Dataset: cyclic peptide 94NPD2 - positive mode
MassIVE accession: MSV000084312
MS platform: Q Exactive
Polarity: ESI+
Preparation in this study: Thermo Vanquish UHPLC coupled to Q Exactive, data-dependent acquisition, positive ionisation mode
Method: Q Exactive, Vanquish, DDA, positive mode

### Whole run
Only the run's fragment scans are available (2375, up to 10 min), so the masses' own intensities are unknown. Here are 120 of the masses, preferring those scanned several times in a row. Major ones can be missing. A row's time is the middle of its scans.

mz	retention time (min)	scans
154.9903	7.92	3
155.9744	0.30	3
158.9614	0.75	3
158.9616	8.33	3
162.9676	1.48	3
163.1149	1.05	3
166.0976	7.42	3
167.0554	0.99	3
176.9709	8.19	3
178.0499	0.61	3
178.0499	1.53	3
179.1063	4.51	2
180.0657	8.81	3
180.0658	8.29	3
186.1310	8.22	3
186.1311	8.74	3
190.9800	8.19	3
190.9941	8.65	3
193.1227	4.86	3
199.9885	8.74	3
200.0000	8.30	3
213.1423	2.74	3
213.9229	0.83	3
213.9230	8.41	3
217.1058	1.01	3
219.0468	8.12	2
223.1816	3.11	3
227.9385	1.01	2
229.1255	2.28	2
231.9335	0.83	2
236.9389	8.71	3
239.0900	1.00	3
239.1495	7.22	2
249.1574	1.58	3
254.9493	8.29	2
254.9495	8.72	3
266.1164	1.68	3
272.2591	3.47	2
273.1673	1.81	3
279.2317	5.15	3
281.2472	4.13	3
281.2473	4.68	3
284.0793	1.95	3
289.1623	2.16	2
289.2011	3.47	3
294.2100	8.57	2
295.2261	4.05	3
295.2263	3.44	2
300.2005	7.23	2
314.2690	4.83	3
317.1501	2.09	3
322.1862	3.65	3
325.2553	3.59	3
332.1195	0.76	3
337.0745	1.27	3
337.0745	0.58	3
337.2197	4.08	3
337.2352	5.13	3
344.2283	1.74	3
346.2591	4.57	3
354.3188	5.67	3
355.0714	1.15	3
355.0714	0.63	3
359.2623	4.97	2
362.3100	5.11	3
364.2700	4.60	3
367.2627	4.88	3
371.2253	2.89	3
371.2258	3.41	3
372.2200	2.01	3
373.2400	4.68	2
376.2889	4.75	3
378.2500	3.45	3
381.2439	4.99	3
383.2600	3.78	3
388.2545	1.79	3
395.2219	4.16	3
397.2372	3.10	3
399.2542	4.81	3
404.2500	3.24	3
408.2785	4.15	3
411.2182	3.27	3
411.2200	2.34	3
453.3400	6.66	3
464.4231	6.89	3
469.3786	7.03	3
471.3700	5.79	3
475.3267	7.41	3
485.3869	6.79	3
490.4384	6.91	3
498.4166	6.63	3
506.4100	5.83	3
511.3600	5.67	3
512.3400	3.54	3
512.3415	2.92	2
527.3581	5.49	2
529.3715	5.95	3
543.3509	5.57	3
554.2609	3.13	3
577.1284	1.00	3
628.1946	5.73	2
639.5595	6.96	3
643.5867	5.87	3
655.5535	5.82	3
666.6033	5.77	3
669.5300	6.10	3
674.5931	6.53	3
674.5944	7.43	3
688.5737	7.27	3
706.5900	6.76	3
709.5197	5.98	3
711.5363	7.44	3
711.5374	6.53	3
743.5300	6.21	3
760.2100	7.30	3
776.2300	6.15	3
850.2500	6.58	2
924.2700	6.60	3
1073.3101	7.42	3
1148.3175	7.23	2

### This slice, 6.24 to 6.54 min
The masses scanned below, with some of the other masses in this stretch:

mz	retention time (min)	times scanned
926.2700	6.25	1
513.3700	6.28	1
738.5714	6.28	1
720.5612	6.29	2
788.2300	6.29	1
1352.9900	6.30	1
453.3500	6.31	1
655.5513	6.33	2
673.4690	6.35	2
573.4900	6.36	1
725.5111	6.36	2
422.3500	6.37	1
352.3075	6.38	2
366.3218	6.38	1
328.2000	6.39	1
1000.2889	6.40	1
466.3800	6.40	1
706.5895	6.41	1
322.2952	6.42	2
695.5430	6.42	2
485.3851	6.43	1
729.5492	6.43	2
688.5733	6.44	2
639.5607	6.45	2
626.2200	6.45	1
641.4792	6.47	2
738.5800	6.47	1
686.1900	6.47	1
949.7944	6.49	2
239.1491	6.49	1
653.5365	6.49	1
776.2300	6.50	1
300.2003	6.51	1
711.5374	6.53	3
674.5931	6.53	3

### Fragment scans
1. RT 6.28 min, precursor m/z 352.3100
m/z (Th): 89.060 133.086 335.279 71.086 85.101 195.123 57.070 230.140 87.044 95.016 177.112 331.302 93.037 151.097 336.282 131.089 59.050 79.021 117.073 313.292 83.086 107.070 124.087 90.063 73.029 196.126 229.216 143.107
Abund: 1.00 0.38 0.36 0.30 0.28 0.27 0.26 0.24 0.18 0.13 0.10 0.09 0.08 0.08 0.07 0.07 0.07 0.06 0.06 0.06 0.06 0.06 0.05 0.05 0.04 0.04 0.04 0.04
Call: Fragments with one fitting formula: 107.070 C4H11O3+, 89.060 C4H9O2+, 87.044 C4H7O2+, 85.101 C6H13+, 83.086 C6H11+, 71.086 C5H11+, 59.050 C3H7O+, 57.070 C4H9+. Often a marker: 89.060 (polyethylene glycol unit); isomers are possible.

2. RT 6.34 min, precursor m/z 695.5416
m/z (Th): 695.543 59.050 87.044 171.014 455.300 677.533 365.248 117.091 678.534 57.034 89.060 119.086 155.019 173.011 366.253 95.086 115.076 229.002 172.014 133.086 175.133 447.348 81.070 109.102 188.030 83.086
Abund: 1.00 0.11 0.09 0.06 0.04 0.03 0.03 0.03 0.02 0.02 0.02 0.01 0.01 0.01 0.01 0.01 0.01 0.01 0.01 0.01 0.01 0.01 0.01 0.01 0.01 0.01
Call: Mass differences fit H2O to 677.533. Fragments with one fitting formula: 119.086 C9H11+, 109.102 C8H13+, 95.086 C7H11+, 89.060 C4H9O2+, 87.044 C4H7O2+, 81.070 C6H9+, 59.050 C3H7O+, 57.034 C3H5O+.

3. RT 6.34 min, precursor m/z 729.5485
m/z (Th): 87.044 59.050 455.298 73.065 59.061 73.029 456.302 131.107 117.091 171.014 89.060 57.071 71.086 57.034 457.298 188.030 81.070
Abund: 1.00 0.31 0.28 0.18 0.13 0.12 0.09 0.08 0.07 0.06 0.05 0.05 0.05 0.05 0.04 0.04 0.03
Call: Fragments with one fitting formula: 89.060 C4H9O2+, 87.044 C4H7O2+, 73.065 C4H9O+, 73.029 C3H5O2+, 59.061 C2H7N2+, 59.050 C3H7O+, 57.071 C4H9+.

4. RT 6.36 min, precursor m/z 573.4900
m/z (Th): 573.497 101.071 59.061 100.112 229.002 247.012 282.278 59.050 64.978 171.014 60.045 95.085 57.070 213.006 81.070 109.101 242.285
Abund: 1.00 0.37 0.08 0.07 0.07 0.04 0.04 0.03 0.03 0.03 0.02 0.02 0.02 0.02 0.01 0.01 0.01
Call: Fragments with one fitting formula: 101.071 C4H9N2O+, 100.112 C6H14N+, 95.085 C7H11+, 60.045 C2H6NO+, 59.061 C2H7N2+, 59.050 C3H7O+, 57.070 C4H9+.

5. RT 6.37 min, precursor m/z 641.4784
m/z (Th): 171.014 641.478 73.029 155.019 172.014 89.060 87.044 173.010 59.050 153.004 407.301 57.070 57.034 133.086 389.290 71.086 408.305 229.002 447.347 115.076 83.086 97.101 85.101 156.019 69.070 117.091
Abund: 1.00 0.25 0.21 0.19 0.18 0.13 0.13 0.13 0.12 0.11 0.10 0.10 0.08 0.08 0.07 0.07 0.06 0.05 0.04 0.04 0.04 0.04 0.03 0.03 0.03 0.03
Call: Fragments with one fitting formula: 89.060 C4H9O2+, 87.044 C4H7O2+, 73.029 C3H5O2+, 71.086 C5H11+, 59.050 C3H7O+, 57.070 C4H9+, 57.034 C3H5O+.

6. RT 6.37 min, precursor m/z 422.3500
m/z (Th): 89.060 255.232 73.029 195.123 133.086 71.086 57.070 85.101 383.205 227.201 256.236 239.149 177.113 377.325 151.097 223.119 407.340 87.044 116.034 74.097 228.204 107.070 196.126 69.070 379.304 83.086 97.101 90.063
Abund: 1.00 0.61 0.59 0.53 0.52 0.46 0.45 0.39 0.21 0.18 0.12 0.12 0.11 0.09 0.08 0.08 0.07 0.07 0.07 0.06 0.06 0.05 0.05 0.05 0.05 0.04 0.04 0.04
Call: C22H48NO6+; most likely C22H44O6 as [M+NH4]+. No structure assigned. Estimated probability 0.90.
Assigned peaks: 57.070 = C4H9+ | 69.070 = C5H9+ | 71.086 = C5H11+ | 73.029 = C3H5O2+ | 83.086 = C6H11+ | 85.101 = C6H13+ | 87.044 = C4H7O2+ | 97.101 = C7H13+ | 107.070 = C4H11O3+ | 151.097 = C6H15O4+ | 195.123 = C8H19O5+ | 223.119 = C9H19O6+ (loss of C13H29N) | 227.201 = C14H27O2+ | 239.149 = C10H23O6+ (loss of C12H25N) | 377.325 = C21H45O5+ (loss of CH3NO) | 379.304 = C20H43O6+ (loss of C2H5N)
Chance of each structure for C22H44O6 [M+NH4]+: CCCCCCCCCCCCCOCCOCCOCCOCCOC=O (in silico): 0.20 | other: 0.80

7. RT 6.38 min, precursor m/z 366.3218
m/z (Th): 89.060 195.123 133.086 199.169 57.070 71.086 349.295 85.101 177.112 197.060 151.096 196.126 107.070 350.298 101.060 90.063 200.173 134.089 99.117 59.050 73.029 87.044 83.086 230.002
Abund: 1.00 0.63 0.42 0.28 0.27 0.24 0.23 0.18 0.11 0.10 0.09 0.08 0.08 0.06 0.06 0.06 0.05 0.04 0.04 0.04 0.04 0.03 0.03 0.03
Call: [M+NH4]+ of C19H40O5; a weak lead is 2-[2-[2-(2-undecoxyethoxy)ethoxy]ethoxy]ethanol, CCCCCCCCCCCOCCOCCOCCOCCO or something close to it. Estimated probability 0.52. Likely class: Organooxygen compounds.
Assigned peaks: 57.070 = C4H9+ | 71.086 = C5H11+ | 85.101 = C6H13+ | 101.060 = C5H9O2+ | 107.070 = C4H11O3+ | 151.096 = C6H15O4+ | 195.123 = C8H19O5+ (loss of C11H25N) | 199.169 = C12H23O2+ | 349.295 = C19H41O5+ (loss of NH3)
Chance of each structure for C19H40O5 [M+NH4]+: 2-[2-[2-(2-undecoxyethoxy)ethoxy]ethoxy]ethanol, CCCCCCCCCCCOCCOCCOCCOCCO: 0.14 | other: 0.86

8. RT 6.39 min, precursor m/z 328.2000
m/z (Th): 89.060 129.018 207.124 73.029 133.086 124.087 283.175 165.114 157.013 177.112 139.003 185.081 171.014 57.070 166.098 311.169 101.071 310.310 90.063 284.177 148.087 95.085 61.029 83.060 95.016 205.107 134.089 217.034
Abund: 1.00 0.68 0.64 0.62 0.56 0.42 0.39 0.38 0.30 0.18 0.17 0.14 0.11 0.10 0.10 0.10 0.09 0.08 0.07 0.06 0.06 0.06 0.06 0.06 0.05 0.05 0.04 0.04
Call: Fragments with one fitting formula: 101.071 C4H9N2O+, 95.085 C7H11+, 89.060 C4H9O2+, 83.060 C4H7N2+, 73.029 C3H5O2+, 61.029 C2H5O2+, 57.070 C4H9+. Often a marker: 89.060 (polyethylene glycol unit); isomers are possible.

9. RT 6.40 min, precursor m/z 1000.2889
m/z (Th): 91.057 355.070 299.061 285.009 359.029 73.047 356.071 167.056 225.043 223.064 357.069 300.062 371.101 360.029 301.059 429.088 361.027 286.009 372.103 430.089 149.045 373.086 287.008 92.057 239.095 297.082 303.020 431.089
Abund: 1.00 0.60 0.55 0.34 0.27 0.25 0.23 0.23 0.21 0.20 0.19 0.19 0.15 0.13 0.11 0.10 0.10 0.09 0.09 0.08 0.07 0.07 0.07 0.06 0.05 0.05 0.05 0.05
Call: Likely siloxane background ion. Estimated probability 0.95.

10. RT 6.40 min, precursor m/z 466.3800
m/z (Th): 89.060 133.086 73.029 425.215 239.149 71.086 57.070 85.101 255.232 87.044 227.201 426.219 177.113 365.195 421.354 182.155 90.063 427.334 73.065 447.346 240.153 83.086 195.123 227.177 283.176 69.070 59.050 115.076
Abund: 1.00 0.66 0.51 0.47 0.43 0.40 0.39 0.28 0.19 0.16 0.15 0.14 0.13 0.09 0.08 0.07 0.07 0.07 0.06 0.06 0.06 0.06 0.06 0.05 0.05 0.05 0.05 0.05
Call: Fragments with one fitting formula: 89.060 C4H9O2+, 87.044 C4H7O2+, 85.101 C6H13+, 83.086 C6H11+, 73.065 C4H9O+, 73.029 C3H5O2+, 71.086 C5H11+, 69.070 C5H9+, 57.070 C4H9+. Often a marker: 89.060 (polyethylene glycol unit); isomers are possible.

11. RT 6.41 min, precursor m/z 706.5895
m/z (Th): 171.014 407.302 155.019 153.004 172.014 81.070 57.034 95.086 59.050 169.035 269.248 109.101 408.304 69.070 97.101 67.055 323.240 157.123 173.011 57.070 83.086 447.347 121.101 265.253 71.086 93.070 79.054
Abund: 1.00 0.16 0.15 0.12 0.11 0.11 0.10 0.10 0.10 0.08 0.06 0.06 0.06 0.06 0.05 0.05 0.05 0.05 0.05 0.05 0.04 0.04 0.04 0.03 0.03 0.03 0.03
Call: Fragments with one fitting formula: 109.101 C8H13+, 97.101 C7H13+, 95.086 C7H11+, 81.070 C6H9+, 69.070 C5H9+, 67.055 C5H7+, 59.050 C3H7O+, 57.034 C3H5O+.

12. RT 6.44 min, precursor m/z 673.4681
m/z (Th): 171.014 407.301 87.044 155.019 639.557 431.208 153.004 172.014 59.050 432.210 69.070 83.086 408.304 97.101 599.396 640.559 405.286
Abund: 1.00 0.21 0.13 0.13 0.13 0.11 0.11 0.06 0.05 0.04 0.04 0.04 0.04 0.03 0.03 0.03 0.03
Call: Fragments with one fitting formula: 87.044 C4H7O2+, 59.050 C3H7O+. Ranked ion formulas (unconfirmed): C40H65O8+, score 0.43.

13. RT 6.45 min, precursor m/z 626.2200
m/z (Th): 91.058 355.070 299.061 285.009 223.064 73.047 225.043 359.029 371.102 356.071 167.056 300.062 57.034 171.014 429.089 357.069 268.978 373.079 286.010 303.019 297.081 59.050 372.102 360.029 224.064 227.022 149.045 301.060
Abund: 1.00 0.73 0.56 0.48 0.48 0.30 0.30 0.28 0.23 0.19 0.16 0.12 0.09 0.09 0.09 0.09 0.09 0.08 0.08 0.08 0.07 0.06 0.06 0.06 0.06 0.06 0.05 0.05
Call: Likely siloxane background ion. Estimated probability 0.95.

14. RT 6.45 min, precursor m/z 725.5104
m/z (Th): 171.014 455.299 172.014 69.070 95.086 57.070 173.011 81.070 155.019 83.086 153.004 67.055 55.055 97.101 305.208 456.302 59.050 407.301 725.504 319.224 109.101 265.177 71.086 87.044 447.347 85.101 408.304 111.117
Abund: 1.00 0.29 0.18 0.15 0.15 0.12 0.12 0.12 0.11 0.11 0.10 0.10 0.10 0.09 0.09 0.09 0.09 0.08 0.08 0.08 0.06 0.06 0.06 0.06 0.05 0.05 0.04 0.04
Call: Fragments with one fitting formula: 109.101 C8H13+, 97.101 C7H13+, 95.086 C7H11+, 87.044 C4H7O2+, 83.086 C6H11+, 81.070 C6H9+, 71.086 C5H11+, 69.070 C5H9+, 67.055 C5H7+, 59.050 C3H7O+, 57.070 C4H9+, 55.055 C4H7+.

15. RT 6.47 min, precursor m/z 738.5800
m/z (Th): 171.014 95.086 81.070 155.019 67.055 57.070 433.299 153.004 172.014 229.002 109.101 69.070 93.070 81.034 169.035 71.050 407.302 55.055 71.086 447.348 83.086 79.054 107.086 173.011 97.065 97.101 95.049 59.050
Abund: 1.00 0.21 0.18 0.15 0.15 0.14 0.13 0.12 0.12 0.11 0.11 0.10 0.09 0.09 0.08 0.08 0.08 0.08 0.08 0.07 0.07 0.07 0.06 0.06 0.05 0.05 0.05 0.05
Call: Ion formula probably C43H81NO6P+. Some main peaks are unassigned, so the spectrum may be mixed.

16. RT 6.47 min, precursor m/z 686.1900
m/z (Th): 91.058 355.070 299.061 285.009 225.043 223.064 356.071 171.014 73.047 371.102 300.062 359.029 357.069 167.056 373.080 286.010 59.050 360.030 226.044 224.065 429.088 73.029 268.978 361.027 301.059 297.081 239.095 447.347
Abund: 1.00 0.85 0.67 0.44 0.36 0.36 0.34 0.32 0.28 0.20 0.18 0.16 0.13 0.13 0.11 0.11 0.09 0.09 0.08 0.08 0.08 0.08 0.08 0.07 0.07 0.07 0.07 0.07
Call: Likely siloxane background ion. Estimated probability 0.95.

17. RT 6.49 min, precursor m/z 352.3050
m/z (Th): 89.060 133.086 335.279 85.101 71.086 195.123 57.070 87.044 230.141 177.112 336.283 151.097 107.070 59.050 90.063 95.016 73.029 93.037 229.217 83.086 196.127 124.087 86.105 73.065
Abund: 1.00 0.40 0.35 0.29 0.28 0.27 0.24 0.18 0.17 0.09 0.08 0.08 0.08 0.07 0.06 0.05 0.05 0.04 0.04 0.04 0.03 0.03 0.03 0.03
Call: [M+NH4]+ of C18H38O5; a weak lead is 2-[2-[2-(2-decoxyethoxy)ethoxy]ethoxy]ethanol, CCCCCCCCCCOCCOCCOCCOCCO or something close to it. Estimated probability 0.51. Likely class: Organooxygen compounds.
Assigned peaks: 57.070 = C4H9+ | 59.050 = C3H7O+ | 71.086 = C5H11+ | 73.029 = C3H5O2+ | 85.101 = C6H13+ | 87.044 = C4H7O2+ | 107.070 = C4H11O3+ | 151.097 = C6H15O4+ | 195.123 = C8H19O5+ (loss of C10H23N) | 335.279 = C18H39O5+ (loss of NH3)
Chance of each structure for C18H38O5 [M+NH4]+: 2-[2-[2-(2-decoxyethoxy)ethoxy]ethoxy]ethanol, CCCCCCCCCCOCCOCCOCCOCCO: 0.25 | 2-[2-[2-[2-(8-methylnonoxy)ethoxy]ethoxy]ethoxy]ethanol, CC(C)CCCCCCCOCCOCCOCCOCCO: 0.04 | other: 0.71

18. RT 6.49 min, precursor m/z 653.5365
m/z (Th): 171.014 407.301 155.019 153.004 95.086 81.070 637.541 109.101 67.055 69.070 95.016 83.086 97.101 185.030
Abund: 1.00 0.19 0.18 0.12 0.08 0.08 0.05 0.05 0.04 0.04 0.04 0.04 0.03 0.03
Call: Fragments with one fitting formula: 95.086 C7H11+, 81.070 C6H9+.

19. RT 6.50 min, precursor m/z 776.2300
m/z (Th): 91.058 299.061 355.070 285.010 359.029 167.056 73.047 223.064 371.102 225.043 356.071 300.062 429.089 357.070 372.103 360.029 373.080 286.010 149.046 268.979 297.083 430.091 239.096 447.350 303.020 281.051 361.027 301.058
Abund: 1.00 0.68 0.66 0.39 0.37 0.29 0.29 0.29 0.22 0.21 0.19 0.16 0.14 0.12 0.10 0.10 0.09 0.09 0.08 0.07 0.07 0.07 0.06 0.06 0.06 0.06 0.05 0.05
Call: Likely siloxane background ion. Estimated probability 0.95.

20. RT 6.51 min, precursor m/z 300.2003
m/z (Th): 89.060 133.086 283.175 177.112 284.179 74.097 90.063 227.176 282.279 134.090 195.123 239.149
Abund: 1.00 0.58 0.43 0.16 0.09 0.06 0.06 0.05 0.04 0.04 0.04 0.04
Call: Hexaethylene glycol, OCCOCCOCCOCCOCCOCCO or a close isomer (C12H26O7, [M+NH4]+). Estimated probability 0.93. Likely class: Organooxygen compounds.
Assigned peaks: 89.060 = C4H9O2+ | 133.086 = C6H13O3+ | 283.175 = C12H27O7+ (loss of NH3)
Chance of each structure for C12H26O7 [M+NH4]+: Hexaethylene glycol, OCCOCCOCCOCCOCCOCCO: 0.46 | other: 0.54

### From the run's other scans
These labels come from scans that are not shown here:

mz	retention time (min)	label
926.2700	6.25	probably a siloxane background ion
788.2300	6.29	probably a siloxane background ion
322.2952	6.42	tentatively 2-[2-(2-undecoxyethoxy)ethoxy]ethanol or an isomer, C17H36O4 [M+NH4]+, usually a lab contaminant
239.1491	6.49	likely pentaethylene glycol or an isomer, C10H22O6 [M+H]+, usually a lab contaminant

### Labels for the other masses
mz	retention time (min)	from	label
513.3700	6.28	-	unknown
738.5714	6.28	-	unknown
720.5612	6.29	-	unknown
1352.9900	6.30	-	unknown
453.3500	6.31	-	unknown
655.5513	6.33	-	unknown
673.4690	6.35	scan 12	unknown
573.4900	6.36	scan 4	unknown
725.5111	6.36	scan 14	unknown
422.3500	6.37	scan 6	probably C22H44O6 [M+NH4]+
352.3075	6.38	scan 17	tentatively 2-[2-[2-(2-decoxyethoxy)ethoxy]ethoxy]ethanol or an isomer, C18H38O5 [M+NH4]+, usually a lab contaminant
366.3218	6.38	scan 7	tentatively 2-[2-[2-(2-undecoxyethoxy)ethoxy]ethoxy]ethanol or an isomer, C19H40O5 [M+NH4]+, usually a lab contaminant
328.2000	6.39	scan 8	unknown
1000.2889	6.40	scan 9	probably a siloxane background ion
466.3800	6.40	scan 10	unknown
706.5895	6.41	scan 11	unknown
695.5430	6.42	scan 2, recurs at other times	unknown (perhaps background, or a peak's tail)
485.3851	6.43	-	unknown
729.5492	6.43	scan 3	unknown
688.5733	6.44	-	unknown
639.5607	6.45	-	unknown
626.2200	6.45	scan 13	probably a siloxane background ion
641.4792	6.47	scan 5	unknown
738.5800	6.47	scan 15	tentatively C43H81NO6P+ (the spectrum may be mixed)
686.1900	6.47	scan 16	probably a siloxane background ion
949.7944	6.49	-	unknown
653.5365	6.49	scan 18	unknown
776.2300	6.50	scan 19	probably a siloxane background ion
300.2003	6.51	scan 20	Hexaethylene glycol or an isomer, C12H26O7 [M+NH4]+, usually a lab contaminant
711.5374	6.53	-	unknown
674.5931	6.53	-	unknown